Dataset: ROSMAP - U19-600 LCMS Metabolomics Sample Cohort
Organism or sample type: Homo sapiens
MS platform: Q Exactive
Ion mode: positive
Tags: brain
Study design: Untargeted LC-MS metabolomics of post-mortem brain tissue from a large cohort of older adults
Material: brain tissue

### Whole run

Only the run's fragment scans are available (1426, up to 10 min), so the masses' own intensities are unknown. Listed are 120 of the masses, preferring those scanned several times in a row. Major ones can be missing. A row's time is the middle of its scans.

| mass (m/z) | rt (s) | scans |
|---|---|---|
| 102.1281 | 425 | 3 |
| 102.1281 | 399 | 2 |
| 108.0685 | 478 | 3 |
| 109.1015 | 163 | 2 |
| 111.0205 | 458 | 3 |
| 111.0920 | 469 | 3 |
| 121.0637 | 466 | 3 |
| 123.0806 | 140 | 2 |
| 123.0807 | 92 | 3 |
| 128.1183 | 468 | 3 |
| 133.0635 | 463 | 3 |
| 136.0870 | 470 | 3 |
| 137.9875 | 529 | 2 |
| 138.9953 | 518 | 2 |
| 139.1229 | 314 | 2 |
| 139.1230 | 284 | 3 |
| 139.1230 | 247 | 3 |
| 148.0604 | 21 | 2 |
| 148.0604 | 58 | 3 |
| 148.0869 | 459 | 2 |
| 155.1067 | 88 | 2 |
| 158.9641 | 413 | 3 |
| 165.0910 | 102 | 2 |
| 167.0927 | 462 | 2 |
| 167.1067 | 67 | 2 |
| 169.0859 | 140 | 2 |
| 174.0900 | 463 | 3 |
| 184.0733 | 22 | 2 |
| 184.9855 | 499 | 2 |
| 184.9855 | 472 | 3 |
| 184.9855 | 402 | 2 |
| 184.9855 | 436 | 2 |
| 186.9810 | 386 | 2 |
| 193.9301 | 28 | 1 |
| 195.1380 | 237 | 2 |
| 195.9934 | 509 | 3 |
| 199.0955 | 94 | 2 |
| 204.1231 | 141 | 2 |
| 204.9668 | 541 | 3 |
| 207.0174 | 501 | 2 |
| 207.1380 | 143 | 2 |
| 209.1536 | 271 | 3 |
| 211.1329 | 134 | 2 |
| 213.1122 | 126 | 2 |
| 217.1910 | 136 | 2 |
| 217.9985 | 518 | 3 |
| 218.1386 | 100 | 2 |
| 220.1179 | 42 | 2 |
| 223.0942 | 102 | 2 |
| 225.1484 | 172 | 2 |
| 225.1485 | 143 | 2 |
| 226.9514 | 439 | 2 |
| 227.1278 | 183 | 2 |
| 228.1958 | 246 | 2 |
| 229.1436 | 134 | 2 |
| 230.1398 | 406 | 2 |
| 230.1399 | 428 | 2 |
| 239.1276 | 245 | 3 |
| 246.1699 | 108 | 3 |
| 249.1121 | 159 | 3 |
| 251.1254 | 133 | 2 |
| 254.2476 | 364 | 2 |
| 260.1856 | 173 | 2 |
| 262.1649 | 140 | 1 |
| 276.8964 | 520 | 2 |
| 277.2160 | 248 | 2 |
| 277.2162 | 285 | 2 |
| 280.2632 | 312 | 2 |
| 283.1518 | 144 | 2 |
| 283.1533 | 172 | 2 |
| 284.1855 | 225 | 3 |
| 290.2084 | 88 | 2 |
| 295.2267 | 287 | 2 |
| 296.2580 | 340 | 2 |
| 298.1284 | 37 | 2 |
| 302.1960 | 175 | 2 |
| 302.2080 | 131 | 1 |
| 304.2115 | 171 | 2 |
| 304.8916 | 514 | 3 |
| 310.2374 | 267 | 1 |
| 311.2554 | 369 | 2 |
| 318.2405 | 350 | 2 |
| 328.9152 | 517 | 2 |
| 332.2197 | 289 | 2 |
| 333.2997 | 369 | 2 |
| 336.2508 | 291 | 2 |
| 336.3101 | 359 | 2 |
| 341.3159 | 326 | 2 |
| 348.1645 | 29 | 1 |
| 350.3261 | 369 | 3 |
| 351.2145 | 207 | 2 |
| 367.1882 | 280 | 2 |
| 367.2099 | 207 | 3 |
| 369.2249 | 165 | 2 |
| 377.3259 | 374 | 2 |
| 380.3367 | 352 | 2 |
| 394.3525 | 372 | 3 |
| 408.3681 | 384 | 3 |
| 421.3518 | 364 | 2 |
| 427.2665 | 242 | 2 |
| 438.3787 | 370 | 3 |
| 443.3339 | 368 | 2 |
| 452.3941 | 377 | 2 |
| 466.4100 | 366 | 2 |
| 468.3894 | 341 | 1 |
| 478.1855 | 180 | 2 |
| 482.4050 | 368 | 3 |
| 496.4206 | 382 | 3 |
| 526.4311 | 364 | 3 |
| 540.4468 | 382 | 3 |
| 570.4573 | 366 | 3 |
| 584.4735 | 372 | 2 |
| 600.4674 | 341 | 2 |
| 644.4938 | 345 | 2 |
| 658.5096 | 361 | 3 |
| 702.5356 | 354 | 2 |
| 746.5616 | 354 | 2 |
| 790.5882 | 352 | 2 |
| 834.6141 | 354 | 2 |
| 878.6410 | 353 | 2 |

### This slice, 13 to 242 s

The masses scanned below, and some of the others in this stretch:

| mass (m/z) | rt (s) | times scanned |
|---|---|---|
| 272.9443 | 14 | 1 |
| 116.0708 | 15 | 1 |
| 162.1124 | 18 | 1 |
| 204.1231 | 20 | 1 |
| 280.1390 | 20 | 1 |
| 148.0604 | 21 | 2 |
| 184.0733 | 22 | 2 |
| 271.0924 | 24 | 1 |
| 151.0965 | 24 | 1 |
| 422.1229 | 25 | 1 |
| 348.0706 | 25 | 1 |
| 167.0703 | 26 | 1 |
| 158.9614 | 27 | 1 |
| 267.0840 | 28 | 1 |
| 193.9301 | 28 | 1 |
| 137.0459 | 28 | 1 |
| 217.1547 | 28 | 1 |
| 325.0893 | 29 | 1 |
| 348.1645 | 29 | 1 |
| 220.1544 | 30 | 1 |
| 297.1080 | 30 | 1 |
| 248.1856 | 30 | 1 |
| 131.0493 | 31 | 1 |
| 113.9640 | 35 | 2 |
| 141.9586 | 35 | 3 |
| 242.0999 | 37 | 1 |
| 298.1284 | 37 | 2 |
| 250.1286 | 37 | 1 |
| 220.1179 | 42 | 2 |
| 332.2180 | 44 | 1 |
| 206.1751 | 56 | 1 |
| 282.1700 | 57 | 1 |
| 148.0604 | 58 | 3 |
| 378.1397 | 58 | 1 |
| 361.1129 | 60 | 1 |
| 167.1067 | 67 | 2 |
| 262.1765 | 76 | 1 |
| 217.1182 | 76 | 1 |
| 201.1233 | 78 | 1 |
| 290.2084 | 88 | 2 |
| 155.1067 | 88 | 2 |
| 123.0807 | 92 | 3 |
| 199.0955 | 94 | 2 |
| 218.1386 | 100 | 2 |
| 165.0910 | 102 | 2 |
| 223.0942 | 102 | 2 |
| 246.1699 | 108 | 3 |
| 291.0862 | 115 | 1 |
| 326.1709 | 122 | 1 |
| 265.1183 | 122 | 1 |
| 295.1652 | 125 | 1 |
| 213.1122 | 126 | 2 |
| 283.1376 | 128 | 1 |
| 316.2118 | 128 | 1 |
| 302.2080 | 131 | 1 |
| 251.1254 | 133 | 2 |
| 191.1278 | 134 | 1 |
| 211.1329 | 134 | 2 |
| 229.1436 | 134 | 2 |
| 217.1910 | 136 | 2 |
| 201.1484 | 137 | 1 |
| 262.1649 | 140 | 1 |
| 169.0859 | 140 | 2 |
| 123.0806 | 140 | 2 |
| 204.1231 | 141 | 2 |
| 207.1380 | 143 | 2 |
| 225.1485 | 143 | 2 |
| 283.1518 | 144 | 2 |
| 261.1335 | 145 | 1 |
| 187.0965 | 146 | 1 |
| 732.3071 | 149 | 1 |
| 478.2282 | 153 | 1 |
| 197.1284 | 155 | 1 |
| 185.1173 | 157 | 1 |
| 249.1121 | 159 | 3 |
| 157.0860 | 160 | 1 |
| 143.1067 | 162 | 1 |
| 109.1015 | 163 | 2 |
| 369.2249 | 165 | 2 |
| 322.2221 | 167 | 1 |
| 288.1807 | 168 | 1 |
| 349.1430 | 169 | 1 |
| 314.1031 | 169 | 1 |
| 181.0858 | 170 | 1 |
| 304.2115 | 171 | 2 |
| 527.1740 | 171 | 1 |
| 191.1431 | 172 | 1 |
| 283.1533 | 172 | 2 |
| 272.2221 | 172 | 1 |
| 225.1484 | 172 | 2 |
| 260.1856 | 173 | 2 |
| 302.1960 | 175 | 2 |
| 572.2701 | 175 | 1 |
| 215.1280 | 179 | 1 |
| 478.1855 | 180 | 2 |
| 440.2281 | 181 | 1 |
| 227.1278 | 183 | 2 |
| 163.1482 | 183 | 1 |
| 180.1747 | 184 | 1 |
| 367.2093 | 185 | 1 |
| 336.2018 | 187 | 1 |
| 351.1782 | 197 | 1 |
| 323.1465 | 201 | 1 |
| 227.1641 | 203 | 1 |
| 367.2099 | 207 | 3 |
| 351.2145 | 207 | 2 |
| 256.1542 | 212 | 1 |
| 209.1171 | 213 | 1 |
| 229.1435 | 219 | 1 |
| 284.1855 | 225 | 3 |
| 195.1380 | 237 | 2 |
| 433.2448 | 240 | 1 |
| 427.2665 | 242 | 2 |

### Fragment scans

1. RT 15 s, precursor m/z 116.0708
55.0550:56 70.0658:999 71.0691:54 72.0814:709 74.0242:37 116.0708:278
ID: Likely formula C5H9NO2 ([M+H]+, ion C5H10NO2+). Estimated probability 0.94. Class: Carboxylic acids and derivatives.
Chance of each structure for C5H9NO2 [M+H]+: Proline, O=C(O)C1CCCN1, p=33%; 2-imino-3-methylbutanoic acid, CC(C)C(=N)C(=O)O, p=4%; 2-(prop-1-enylamino)acetic acid, CC=CNCC(=O)O, p=3%; other, p=60%
Fragment ions: 116.0708 = precursor; 72.0814 = C4H10N+ (CO2 lost); 70.0658 = C4H8N+ (CH2O2 lost); 55.0550 = C4H7+ (CH3NO2 lost)

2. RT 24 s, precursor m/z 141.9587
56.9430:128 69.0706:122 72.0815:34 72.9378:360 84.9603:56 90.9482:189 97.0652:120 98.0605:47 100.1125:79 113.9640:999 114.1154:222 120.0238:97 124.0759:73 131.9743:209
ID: Reads as inorganic or metal-containing ion. Estimated probability 0.80.

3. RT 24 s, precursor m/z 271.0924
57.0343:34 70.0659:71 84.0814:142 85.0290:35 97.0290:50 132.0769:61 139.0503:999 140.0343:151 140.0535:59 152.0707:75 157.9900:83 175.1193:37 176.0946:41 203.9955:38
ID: Likely formula C11H14N2O6 ([M+H]+, ion C11H15N2O6+). Estimated probability 0.80.
Chance of each structure for C11H14N2O6 [M+H]+: 1 Beta-ribofuranosylpyridin-4-one 3-carboxamide, NC(=O)c1cn(C2OC(CO)C(O)C2O)ccc1=O, p=13%; other, p=87%
Fragment ions: 152.0707 = C8H10NO2+; 140.0343 = C6H6NO3+; 139.0503 = C6H7N2O2+; 97.0290 = C5H5O2+; 84.0814 = C5H10N+; 70.0659 = C4H8N+

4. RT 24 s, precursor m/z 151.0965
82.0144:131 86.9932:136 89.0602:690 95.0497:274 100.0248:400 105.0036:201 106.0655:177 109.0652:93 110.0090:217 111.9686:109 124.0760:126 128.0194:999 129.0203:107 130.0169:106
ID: Ion formula C6H15O4+; adduct and structure open. Much of the strong signal is not assigned to this ion.

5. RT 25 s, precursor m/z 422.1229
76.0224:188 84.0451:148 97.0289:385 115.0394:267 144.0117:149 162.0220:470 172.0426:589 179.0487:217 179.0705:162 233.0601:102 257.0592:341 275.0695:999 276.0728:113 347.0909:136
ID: Likely formula C15H23N3O9S ([M+H]+, ion C15H24N3O9S+). Estimated probability 0.95.
Fragment ions: 347.0909 = C13H19N2O7S+ (C2H5NO2 lost); 275.0695 = C10H15N2O5S+; 257.0592 = C10H13N2O4S+; 233.0601 = C8H13N2O4S+; 179.0705 = C10H11O3+; 172.0426 = C7H10NO2S+; 162.0220 = C5H8NO3S+; 144.0117 = C5H6NO2S+; 115.0394 = C5H7O3+; 97.0289 = C5H5O2+; 84.0451 = C4H6NO+; 76.0224 = C2H6NS+

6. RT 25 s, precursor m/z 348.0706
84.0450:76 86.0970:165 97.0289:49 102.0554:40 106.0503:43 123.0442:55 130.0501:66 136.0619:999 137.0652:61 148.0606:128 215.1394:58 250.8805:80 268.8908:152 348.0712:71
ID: adenosine 5'-monophosphate, Nc1ncnc2c1ncn2C1OC(COP(=O)(O)O)C(O)C1O or a close isomer (C10H14N5O7P, [M+H]+). Estimated probability 0.93.
Chance of each structure for C10H14N5O7P [M+H]+: adenosine 5'-monophosphate, Nc1ncnc2c1ncn2C1OC(COP(=O)(O)O)C(O)C1O, p=45%; 3'-AMP, Nc1ncnc2c1ncn2C1OC(CO)C(OP(=O)(O)O)C1O, p=12%; 2'-Adenylic acid, Nc1ncnc2c1ncn2C1OC(CO)C(O)C1OP(=O)(O)O, p=10%; 7-(5-O-phosphono-ribofuranosyl)-7H-purin-2-amine, N=c1nc2ncn(C3OC(COP(=O)(O)O)C(O)C3O)c2c[nH]1, p=4%; 9-(5-O-phosphono-ribofuranosyl)-9H-purin-2-amine, Nc1ncc2ncn(C3OC(COP(=O)(O)O)C(O)C3O)c2n1, p=3%; other, p=26%
Fragment ions: 348.0712 = precursor; 148.0606 = C5H10NO4+; 136.0619 = C5H6N5+; 130.0501 = C5H8NO3+; 106.0503 = C3H8NO3+; 97.0289 = C5H5O2+; 86.0970 = C5H12N+; 84.0450 = C4H6NO+

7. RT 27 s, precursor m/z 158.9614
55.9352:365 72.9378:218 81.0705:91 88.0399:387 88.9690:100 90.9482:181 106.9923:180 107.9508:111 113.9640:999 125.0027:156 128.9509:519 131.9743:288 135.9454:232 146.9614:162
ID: Reads as salt cluster ion. Estimated probability 0.80.

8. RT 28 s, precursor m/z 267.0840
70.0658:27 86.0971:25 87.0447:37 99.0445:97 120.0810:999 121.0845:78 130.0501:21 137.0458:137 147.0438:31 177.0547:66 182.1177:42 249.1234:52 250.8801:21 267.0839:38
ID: Small ions: 137.0458 C5H5N4O+, 120.0810 C8H10N+, 99.0445 C5H7O2+. Possible markers: 120.0810 (phenylalanine immonium).

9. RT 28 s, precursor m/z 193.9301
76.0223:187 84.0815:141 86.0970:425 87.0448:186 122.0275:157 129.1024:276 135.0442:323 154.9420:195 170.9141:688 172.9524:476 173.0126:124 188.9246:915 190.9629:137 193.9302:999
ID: Reads as inorganic or metal-containing ion. Estimated probability 0.80.

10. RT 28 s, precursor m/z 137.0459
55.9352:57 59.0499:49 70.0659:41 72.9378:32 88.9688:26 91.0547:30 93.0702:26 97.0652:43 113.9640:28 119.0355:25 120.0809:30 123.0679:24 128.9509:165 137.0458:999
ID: Best ion formula, uncertain: C5H5N4O+. This scan alone may not settle the call.

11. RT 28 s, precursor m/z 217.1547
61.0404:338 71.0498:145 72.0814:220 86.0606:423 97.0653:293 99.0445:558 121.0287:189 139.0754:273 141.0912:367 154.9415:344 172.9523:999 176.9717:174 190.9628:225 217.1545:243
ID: Best ion formula, uncertain: C10H21N2O3+. Estimated probability 0.53.
Fragment ions: 217.1545 = precursor; 141.0912 = C8H13O2+ (C2H8N2O lost); 139.0754 = C8H11O2+; 99.0445 = C5H7O2+; 97.0653 = C6H9O+; 86.0606 = C4H8NO+; 72.0814 = C4H10N+; 71.0498 = C4H7O+

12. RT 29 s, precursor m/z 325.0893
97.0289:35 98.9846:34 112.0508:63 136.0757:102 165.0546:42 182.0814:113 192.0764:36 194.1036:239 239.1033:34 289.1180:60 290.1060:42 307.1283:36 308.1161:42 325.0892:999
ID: Small ions: 136.0757 C8H10NO+, 112.0508 C4H6N3O+, 97.0289 C5H5O2+. Possible markers: 136.0757 (tyrosine immonium).

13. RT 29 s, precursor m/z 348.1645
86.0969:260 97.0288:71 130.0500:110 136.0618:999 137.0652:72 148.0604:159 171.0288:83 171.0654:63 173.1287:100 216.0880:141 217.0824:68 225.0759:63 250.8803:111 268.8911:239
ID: Small ions: 173.1287 C8H17N2O2+, 171.0654 C8H11O4+, 136.0618 C5H6N5+, 130.0500 C5H8NO3+, 97.0288 C5H5O2+, 86.0969 C5H12N+. Possible markers: 136.0618 (protonated adenine), 86.0969 (leucine or isoleucine immonium).

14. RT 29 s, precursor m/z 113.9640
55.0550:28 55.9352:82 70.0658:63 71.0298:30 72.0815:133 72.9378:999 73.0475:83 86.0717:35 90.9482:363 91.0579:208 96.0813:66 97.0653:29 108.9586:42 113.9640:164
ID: Probably not a sample metabolite as such: iron adduct ion, FeC2H4NO+. Estimated probability 0.97.

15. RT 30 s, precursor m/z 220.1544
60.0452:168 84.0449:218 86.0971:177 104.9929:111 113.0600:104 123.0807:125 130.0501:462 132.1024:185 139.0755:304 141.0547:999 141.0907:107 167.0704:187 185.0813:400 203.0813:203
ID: Best ion formula, uncertain: C10H22NO4+. Much of the strong signal is not assigned to this ion.

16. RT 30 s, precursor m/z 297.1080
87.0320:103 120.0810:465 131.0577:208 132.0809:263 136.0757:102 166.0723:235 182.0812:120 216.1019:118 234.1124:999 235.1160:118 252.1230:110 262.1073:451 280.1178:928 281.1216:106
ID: Ion formula C13H17N2O6+; adduct and structure open.

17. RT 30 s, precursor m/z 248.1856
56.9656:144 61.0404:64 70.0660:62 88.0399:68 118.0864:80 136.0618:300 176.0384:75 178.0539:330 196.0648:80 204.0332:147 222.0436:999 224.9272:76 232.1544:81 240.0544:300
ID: Best ion formula, uncertain: C12H26NO4+. This scan alone may not settle the call. Much of the strong signal is not assigned to this ion.

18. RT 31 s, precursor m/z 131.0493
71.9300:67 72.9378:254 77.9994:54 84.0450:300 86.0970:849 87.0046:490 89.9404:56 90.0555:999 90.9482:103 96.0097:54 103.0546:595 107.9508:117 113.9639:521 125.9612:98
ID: Losses from the precursor: CO to 103.0546. Small ions: 103.0546 C8H7+.

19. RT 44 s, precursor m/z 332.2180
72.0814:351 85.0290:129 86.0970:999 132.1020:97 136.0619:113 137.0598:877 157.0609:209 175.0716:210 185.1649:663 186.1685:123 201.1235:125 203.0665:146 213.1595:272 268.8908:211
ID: Likely formula C15H29N3O5 ([M+H]+, ion C15H30N3O5+). Estimated probability 0.82.
Chance of each structure for C15H29N3O5 [M+H]+: Ile-Ser-Ile, CCC(C)C(N)C(=O)NC(CO)C(=O)NC(C(=O)O)C(C)CC, p=7%; Leu-Val-Thr, CC(C)CC(N)C(=O)NC(C(=O)NC(C(=O)O)C(C)O)C(C)C, p=7%; Ile-Val-Thr, CCC(C)C(N)C(=O)NC(C(=O)NC(C(=O)O)C(C)O)C(C)C, p=6%; Leu-Ser-Ile, CCC(C)C(NC(=O)C(CO)NC(=O)C(N)CC(C)C)C(=O)O, p=5%; other, p=75%
Fragment ions: 213.1595 = C11H21N2O2+; 203.0665 = C7H11N2O5+; 201.1235 = C9H17N2O3+; 185.1649 = C10H21N2O+; 175.0716 = C6H11N2O4+; 157.0609 = C6H9N2O3+; 137.0598 = C8H9O2+; 132.1020 = C6H14NO2+; 86.0970 = C5H12N+; 85.0290 = C4H5O2+; 72.0814 = C4H10N+

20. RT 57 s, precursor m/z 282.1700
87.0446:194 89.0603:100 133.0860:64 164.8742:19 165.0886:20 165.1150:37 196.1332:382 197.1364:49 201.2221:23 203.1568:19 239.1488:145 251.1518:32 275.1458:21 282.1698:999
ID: Ion formula C15H24NO4+; adduct and structure open. Estimated probability 1.00.
Fragment ions: 282.1698 = precursor; 196.1332 = C11H18NO2+ (C4H6O2 lost); 87.0446 = C4H7O2+

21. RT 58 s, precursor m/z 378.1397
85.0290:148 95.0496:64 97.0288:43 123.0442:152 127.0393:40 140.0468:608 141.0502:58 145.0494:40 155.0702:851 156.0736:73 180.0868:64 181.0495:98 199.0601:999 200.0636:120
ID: Glucosyringic acid, COc1cc(C(=O)O)cc(OC)c1OC1OC(CO)C(O)C(O)C1O or a close isomer (C15H20O10, [M+NH4]+). Estimated probability 0.94. Class: Tannins.
Chance of each structure for C15H20O10 [M+NH4]+: Glucosyringic acid, COc1cc(C(=O)O)cc(OC)c1OC1OC(CO)C(O)C(O)C1O, p=40%; Benzoic acid + 1O, 2MeO, O-Hex, COc1cc(C(=O)OC2OC(CO)C(O)C(O)C2O)cc(OC)c1O, p=12%; other, p=48%
Fragment ions: 199.0601 = C9H11O5+; 181.0495 = C9H9O4+; 180.0868 = C6H14NO5+; 155.0702 = C8H11O3+; 145.0494 = C6H9O4+; 140.0468 = C7H8O3+•; 127.0393 = C6H7O3+; 123.0442 = C7H7O2+; 97.0288 = C5H5O2+; 95.0496 = C6H7O+; 85.0290 = C4H5O2+

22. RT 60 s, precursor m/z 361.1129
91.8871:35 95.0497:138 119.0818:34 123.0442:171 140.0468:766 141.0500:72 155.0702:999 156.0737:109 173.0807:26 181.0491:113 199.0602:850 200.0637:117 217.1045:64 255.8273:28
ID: Appears at about the same time as scan 21, and together they fit one molecule, C15H20O10, as [M+NH4]+ there and [M+H]+ here. The ion is then C15H21O10+.
Chance of each structure for C15H20O10 [M+H]+: Benzoic acid + 1O, 2MeO, O-Hex, COc1cc(C(=O)OC2OC(CO)C(O)C(O)C2O)cc(OC)c1O, p=29%; Glucosyringic acid, COc1cc(C(=O)O)cc(OC)c1OC1OC(CO)C(O)C(O)C1O, p=13%; other, p=58%
Fragment ions: 199.0602 = C9H11O5+; 181.0491 = C9H9O4+; 155.0702 = C8H11O3+; 140.0468 = C7H8O3+•; 123.0442 = C7H7O2+; 95.0497 = C6H7O+

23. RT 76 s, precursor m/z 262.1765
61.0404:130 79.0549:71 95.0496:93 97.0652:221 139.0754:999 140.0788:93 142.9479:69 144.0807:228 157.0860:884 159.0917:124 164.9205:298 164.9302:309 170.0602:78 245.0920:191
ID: Small ions: 157.0860 C8H13O3+, 97.0652 C6H9O+, 95.0496 C6H7O+.

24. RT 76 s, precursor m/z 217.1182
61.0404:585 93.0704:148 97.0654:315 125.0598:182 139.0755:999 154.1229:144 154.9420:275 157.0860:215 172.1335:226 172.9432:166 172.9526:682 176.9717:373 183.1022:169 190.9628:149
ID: Small ions: 157.0860 C8H13O3+, 154.1229 C9H16NO+, 125.0598 C7H9O2+, 97.0654 C6H9O+.

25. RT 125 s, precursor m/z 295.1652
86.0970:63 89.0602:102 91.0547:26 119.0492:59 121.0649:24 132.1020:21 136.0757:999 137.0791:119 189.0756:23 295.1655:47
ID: H-Tyr-Leu-OH, CC(C)CC(NC(=O)C(N)Cc1ccc(O)cc1)C(=O)O or a close isomer (C15H22N2O4, [M+H]+). Estimated probability 0.92.
Chance of each structure for C15H22N2O4 [M+H]+: H-Tyr-Leu-OH, CC(C)CC(NC(=O)C(N)Cc1ccc(O)cc1)C(=O)O, p=33%; H-Tyr-Ile-OH, CCC(C)C(NC(=O)C(N)Cc1ccc(O)cc1)C(=O)O, p=9%; other, p=58%
Fragment ions: 295.1655 = precursor; 136.0757 = C8H10NO+; 119.0492 = C8H7O+; 86.0970 = C5H12N+

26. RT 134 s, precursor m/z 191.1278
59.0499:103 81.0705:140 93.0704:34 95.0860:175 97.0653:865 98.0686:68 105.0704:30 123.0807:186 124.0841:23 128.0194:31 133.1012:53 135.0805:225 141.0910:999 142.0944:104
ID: Likely formula C9H18O4 ([M+H]+, ion C9H19O4+). Estimated probability 0.96.
Chance of each structure for C9H18O4 [M+H]+: 2-(methoxymethyl)-4,6-dimethyloxane-3,5-diol, COCC1OC(C)C(O)C(C)C1O, p=4%; methyl (6S)-6,8-dihydroxyoctanoate, COC(=O)CCCCC(O)CCO, p=4%; 2-(methoxymethyl)-5,6-dimethyloxane-3,4-diol, COCC1OC(C)C(C)C(O)C1O, p=4%; other, p=88%
Fragment ions: 141.0910 = C8H13O2+; 123.0807 = C8H11O+; 97.0653 = C6H9O+; 95.0860 = C7H11+; 81.0705 = C6H9+; 59.0499 = C3H7O+

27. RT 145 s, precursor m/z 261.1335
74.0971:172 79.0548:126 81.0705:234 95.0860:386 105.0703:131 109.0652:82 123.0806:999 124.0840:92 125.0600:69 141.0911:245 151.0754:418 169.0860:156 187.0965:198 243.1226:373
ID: Likely formula C12H20O6 ([M+H]+, ion C12H21O6+). Estimated probability 0.80.
Fragment ions: 243.1226 = C12H19O5+ (H2O lost); 187.0965 = C9H15O4+ (C3H6O2 lost); 169.0860 = C9H13O3+ (C3H8O3 lost); 151.0754 = C9H11O2+; 141.0911 = C8H13O2+; 125.0600 = C7H9O2+; 123.0806 = C8H11O+; 109.0652 = C7H9O+; 105.0703 = C8H9+; 95.0860 = C7H11+; 81.0705 = C6H9+; 79.0548 = C6H7+

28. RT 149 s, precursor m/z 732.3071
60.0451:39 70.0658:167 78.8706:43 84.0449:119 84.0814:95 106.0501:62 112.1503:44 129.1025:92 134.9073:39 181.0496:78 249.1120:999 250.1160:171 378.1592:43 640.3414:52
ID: Likely formula C33H46O17 ([M+NH4]+, ion C33H50NO17+). Estimated probability 0.77.
Fragment ions: 249.1120 = C14H17O4+; 181.0496 = C9H9O4+

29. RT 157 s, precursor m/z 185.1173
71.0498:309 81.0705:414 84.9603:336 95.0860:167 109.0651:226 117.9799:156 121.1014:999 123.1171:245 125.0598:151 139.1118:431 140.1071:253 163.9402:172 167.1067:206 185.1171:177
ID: Ion formula C10H17O3+; adduct and structure open. Estimated probability 1.00.
Fragment ions: 185.1171 = precursor; 167.1067 = C10H15O2+ (H2O lost); 139.1118 = C9H15O+ (CH2O2 lost); 125.0598 = C7H9O2+ (C3H8O lost); 123.1171 = C9H15+ (CH2O3 lost); 121.1014 = C9H13+ (CH2O2 + H2O lost); 109.0651 = C7H9O+ (C3H8O2 lost); 95.0860 = C7H11+ (C3H6O3 lost); 81.0705 = C6H9+; 71.0498 = C4H7O+

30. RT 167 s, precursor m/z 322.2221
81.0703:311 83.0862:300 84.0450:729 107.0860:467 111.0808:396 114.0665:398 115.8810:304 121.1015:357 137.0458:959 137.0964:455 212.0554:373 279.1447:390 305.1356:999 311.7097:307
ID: Best ion formula, uncertain: C15H32NO6+. This ion alone may not settle the call.

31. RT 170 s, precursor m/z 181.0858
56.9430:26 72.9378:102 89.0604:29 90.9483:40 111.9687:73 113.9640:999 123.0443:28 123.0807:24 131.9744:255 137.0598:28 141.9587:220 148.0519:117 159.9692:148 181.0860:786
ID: Best ion formula, uncertain: C10H13O3+. Much of the strong signal is not assigned to this ion.

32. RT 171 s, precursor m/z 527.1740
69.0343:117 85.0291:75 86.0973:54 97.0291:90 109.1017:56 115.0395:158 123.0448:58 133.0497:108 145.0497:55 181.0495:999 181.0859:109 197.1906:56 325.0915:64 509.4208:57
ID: Small ions: 145.0497 C6H9O4+, 133.0497 C5H9O4+, 123.0448 C7H7O2+, 115.0395 C5H7O3+, 109.1017 C8H13+, 97.0291 C5H5O2+.

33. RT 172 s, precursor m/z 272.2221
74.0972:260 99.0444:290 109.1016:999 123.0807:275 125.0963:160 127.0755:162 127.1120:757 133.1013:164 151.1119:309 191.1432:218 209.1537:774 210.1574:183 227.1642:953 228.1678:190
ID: Ion formula C15H30NO3+; adduct and structure open. Estimated probability 0.99.
Fragment ions: 227.1642 = C13H23O3+ (C2H7N lost); 209.1537 = C13H21O2+; 191.1432 = C13H19O+; 133.1013 = C10H13+; 127.1120 = C8H15O+; 127.0755 = C7H11O2+; 125.0963 = C8H13O+; 123.0807 = C8H11O+; 109.1016 = C8H13+; 99.0444 = C5H7O2+

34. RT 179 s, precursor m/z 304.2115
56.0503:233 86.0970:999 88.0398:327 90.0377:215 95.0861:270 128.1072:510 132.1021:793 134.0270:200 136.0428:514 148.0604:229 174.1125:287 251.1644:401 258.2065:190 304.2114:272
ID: Likely formula C15H29NO5 ([M+H]+, ion C15H30NO5+). Estimated probability 0.94.
Fragment ions: 304.2114 = precursor; 258.2065 = C14H28NO3+ (CH2O2 lost); 251.1644 = C15H23O3+ (2 H2O + NH3 lost); 174.1125 = C8H16NO3+; 148.0604 = C5H10NO4+; 132.1021 = C6H14NO2+; 128.1072 = C7H14NO+; 95.0861 = C7H11+; 88.0398 = C3H6NO2+; 86.0970 = C5H12N+; 56.0503 = C3H6N+

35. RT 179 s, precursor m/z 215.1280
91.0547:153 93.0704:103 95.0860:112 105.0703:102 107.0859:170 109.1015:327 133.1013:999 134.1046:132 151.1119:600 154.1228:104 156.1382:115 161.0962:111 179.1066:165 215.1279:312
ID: Ion formula C11H19O4+; adduct and structure open. Estimated probability 1.00.
Fragment ions: 215.1279 = precursor; 179.1066 = C11H15O2+ (2 H2O lost); 161.0962 = C11H13O+ (3 H2O lost); 151.1119 = C10H15O+ (CH2O2 + H2O lost); 133.1013 = C10H13+; 109.1015 = C8H13+; 107.0859 = C8H11+; 105.0703 = C8H9+; 95.0860 = C7H11+; 93.0704 = C7H9+; 91.0547 = C7H7+

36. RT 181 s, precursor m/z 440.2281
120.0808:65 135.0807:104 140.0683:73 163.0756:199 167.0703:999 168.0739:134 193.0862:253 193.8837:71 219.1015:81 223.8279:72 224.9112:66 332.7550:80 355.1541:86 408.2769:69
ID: Ion formula C22H34NO8+; adduct and structure open. Estimated probability 0.92.
Chance of each structure for C22H30O8 [M+NH4]+: 5,5'-Dimethoxysecoisolariciresinol, COc1cc(CC(CO)C(CO)Cc2cc(OC)c(O)c(OC)c2)cc(OC)c1O, p=16%; other, p=84%
Fragment ions: 355.1541 = C21H23O5+; 219.1015 = C13H15O3+; 193.0862 = C11H13O3+; 167.0703 = C9H11O3+; 163.0756 = C10H11O2+; 135.0807 = C9H11O+

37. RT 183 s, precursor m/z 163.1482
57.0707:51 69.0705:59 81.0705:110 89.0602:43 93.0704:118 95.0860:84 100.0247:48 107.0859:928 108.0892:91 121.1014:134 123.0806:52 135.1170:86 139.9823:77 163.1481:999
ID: Ion formula C12H19+; adduct and structure open. Estimated probability 1.00.
Fragment ions: 163.1481 = precursor; 135.1170 = C10H15+ (C2H4 lost); 121.1014 = C9H13+ (C3H6 lost); 107.0859 = C8H11+ (C4H8 lost); 95.0860 = C7H11+ (C5H8 lost); 93.0704 = C7H9+ (C5H10 lost); 81.0705 = C6H9+ (C6H10 lost); 69.0705 = C5H9+ (C7H10 lost); 57.0707 = C4H9+

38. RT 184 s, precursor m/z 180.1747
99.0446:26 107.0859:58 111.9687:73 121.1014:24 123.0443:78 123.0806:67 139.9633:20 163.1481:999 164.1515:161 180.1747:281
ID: Ion formula C12H22N+; adduct and structure open. Estimated probability 1.00. Class: Organonitrogen compounds.
Fragment ions: 180.1747 = precursor; 163.1481 = C12H19+ (NH3 lost); 107.0859 = C8H11+ (C4H11N lost)

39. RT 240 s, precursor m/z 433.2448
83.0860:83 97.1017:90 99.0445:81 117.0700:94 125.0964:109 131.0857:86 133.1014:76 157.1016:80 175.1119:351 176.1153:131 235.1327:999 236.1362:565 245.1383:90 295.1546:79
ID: Small ions: 157.1016 C12H13+, 133.1014 C10H13+, 131.0857 C10H11+, 125.0964 C8H13O+, 117.0700 C9H9+, 99.0445 C5H7O2+, 97.1017 C7H13+, 83.0860 C6H11+.

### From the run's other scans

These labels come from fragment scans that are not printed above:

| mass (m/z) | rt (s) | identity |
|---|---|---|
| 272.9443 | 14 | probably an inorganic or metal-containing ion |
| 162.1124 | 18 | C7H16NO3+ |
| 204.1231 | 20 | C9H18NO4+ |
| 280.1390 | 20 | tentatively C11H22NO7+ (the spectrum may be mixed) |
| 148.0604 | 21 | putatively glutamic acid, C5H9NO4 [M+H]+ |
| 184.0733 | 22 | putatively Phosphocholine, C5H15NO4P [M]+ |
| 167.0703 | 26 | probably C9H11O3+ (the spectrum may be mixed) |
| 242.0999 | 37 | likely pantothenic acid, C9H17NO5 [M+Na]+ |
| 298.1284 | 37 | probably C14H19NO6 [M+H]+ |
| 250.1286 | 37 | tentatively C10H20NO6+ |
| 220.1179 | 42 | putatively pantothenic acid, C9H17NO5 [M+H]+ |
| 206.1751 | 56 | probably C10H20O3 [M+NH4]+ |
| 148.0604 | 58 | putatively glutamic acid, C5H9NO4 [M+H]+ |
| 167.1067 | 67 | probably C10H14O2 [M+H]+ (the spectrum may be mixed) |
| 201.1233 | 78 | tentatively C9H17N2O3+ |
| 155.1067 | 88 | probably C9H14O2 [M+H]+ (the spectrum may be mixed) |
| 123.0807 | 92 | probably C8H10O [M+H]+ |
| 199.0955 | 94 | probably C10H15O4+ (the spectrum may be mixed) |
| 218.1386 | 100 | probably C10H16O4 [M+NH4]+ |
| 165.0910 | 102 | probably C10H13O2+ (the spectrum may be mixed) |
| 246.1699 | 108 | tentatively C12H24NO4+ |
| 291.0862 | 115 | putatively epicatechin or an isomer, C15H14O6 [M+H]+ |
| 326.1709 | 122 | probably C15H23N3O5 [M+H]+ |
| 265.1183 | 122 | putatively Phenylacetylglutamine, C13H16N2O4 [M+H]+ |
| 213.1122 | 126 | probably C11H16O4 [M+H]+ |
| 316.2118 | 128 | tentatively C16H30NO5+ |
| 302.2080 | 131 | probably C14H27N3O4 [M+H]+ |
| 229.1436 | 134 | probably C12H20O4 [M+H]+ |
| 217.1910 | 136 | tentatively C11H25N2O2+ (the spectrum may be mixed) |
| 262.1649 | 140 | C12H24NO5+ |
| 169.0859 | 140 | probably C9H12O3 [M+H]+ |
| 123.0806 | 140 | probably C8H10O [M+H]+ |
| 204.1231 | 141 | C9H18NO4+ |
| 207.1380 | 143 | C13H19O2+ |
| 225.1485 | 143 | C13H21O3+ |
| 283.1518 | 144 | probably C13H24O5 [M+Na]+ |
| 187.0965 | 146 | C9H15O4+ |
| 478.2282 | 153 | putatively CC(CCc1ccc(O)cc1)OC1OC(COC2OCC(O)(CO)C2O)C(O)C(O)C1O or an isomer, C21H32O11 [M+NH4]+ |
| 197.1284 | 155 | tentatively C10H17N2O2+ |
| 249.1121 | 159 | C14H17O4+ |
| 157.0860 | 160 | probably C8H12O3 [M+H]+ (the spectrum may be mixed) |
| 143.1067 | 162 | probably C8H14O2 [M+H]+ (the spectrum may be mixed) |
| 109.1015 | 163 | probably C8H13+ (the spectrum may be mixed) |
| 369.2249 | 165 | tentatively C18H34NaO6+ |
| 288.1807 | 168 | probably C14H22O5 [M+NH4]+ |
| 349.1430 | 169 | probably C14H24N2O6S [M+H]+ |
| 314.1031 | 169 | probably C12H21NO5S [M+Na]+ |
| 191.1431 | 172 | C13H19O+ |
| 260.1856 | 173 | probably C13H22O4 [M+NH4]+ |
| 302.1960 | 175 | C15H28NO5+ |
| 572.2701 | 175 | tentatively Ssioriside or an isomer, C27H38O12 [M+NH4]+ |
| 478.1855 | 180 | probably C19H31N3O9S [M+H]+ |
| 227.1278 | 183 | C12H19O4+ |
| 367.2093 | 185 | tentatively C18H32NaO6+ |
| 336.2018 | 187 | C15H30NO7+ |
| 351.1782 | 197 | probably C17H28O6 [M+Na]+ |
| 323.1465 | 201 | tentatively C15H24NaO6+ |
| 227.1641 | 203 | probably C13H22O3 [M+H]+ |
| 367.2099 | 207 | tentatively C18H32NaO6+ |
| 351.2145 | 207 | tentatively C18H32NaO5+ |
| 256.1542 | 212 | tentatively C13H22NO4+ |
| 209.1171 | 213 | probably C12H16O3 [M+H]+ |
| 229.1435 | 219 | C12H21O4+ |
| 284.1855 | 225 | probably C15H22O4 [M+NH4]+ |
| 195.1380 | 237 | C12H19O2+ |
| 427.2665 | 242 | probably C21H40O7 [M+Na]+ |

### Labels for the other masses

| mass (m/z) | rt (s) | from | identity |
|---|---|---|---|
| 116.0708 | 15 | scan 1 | probably C5H9NO2 [M+H]+ |
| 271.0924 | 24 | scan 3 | probably C11H14N2O6 [M+H]+ |
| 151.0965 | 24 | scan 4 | probably C6H15O4+ (the spectrum may be mixed) |
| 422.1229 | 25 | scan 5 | probably C15H23N3O9S [M+H]+ |
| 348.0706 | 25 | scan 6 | adenosine 5'-monophosphate or an isomer, C10H14N5O7P [M+H]+ |
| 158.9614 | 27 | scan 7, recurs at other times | probably a salt cluster ion (perhaps background, or a peak's tail) |
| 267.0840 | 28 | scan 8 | no label |
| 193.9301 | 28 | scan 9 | probably an inorganic or metal-containing ion |
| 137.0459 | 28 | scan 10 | tentatively C5H5N4O+ |
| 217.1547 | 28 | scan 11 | tentatively C10H21N2O3+ |
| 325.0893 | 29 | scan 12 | no label |
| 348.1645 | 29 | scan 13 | no label |
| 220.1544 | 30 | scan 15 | tentatively C10H22NO4+ (the spectrum may be mixed) |
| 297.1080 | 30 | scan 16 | probably C13H17N2O6+ |
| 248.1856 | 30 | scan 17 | tentatively C12H26NO4+ (the spectrum may be mixed) |
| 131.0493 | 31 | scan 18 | no label |
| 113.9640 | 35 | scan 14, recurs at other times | probably an iron adduct ion (perhaps background, or a peak's tail) |
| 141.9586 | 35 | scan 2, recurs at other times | probably an inorganic or metal-containing ion (perhaps background, or a peak's tail) |
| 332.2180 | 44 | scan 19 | probably C15H29N3O5 [M+H]+ |
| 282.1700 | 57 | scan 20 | C15H24NO4+ |
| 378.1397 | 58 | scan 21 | Glucosyringic acid or an isomer, C15H20O10 [M+NH4]+ |
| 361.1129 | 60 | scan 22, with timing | probably [M+H]+ of the molecule that gives 378.1397 (Glucosyringic acid or an isomer) |
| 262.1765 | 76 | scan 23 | no label |
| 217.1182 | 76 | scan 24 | no label |
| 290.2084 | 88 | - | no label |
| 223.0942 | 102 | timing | probably [M+Na]+ of the molecule that gives 218.1386 (C10H16O4) |
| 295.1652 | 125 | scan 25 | H-Tyr-Leu-OH or an isomer, C15H22N2O4 [M+H]+ |
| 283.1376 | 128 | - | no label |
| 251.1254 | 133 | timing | probably [M+Na]+ of the molecule that gives 229.1436 (C12H20O4) |
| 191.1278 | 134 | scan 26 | probably C9H18O4 [M+H]+ |
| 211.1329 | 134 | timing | probably [M+H-H2O]+ of the molecule that gives 229.1436 (C12H20O4) |
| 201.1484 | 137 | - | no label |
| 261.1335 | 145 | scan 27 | probably C12H20O6 [M+H]+ |
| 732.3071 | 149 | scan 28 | probably C33H46O17 [M+NH4]+ |
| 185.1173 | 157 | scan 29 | C10H17O3+ |
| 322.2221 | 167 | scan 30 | tentatively C15H32NO6+ |
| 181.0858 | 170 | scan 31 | tentatively C10H13O3+ (the spectrum may be mixed) |
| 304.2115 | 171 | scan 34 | probably C15H29NO5 [M+H]+ |
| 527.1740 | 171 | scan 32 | no label |
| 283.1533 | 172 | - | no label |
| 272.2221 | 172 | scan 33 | C15H30NO3+ |
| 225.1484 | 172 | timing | probably [M+H-H2O]+ of the molecule that gives 260.1856 (C13H22O4) |
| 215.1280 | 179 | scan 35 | C11H19O4+ |
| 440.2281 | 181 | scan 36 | C22H34NO8+ |
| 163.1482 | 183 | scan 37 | C12H19+ |
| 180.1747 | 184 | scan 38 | C12H22N+ |
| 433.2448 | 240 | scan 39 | no label |

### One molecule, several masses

- At 58 s, 2 masses probably come from one molecule, Glucosyringic acid or an isomer (C15H20O10): 378.1397 [M+NH4]+ and 361.1129 [M+H]+.
- At 100 s, 2 masses probably come from one molecule, C10H16O4: 218.1386 [M+NH4]+ and 223.0942 [M+Na]+.
- At 134 s, 3 masses probably come from one molecule, C12H20O4: 229.1436 [M+H]+, 251.1254 [M+Na]+ and 211.1329 [M+H-H2O]+.
- At 173 s, 2 masses probably come from one molecule, C13H22O4: 260.1856 [M+NH4]+ and 225.1484 [M+H-H2O]+.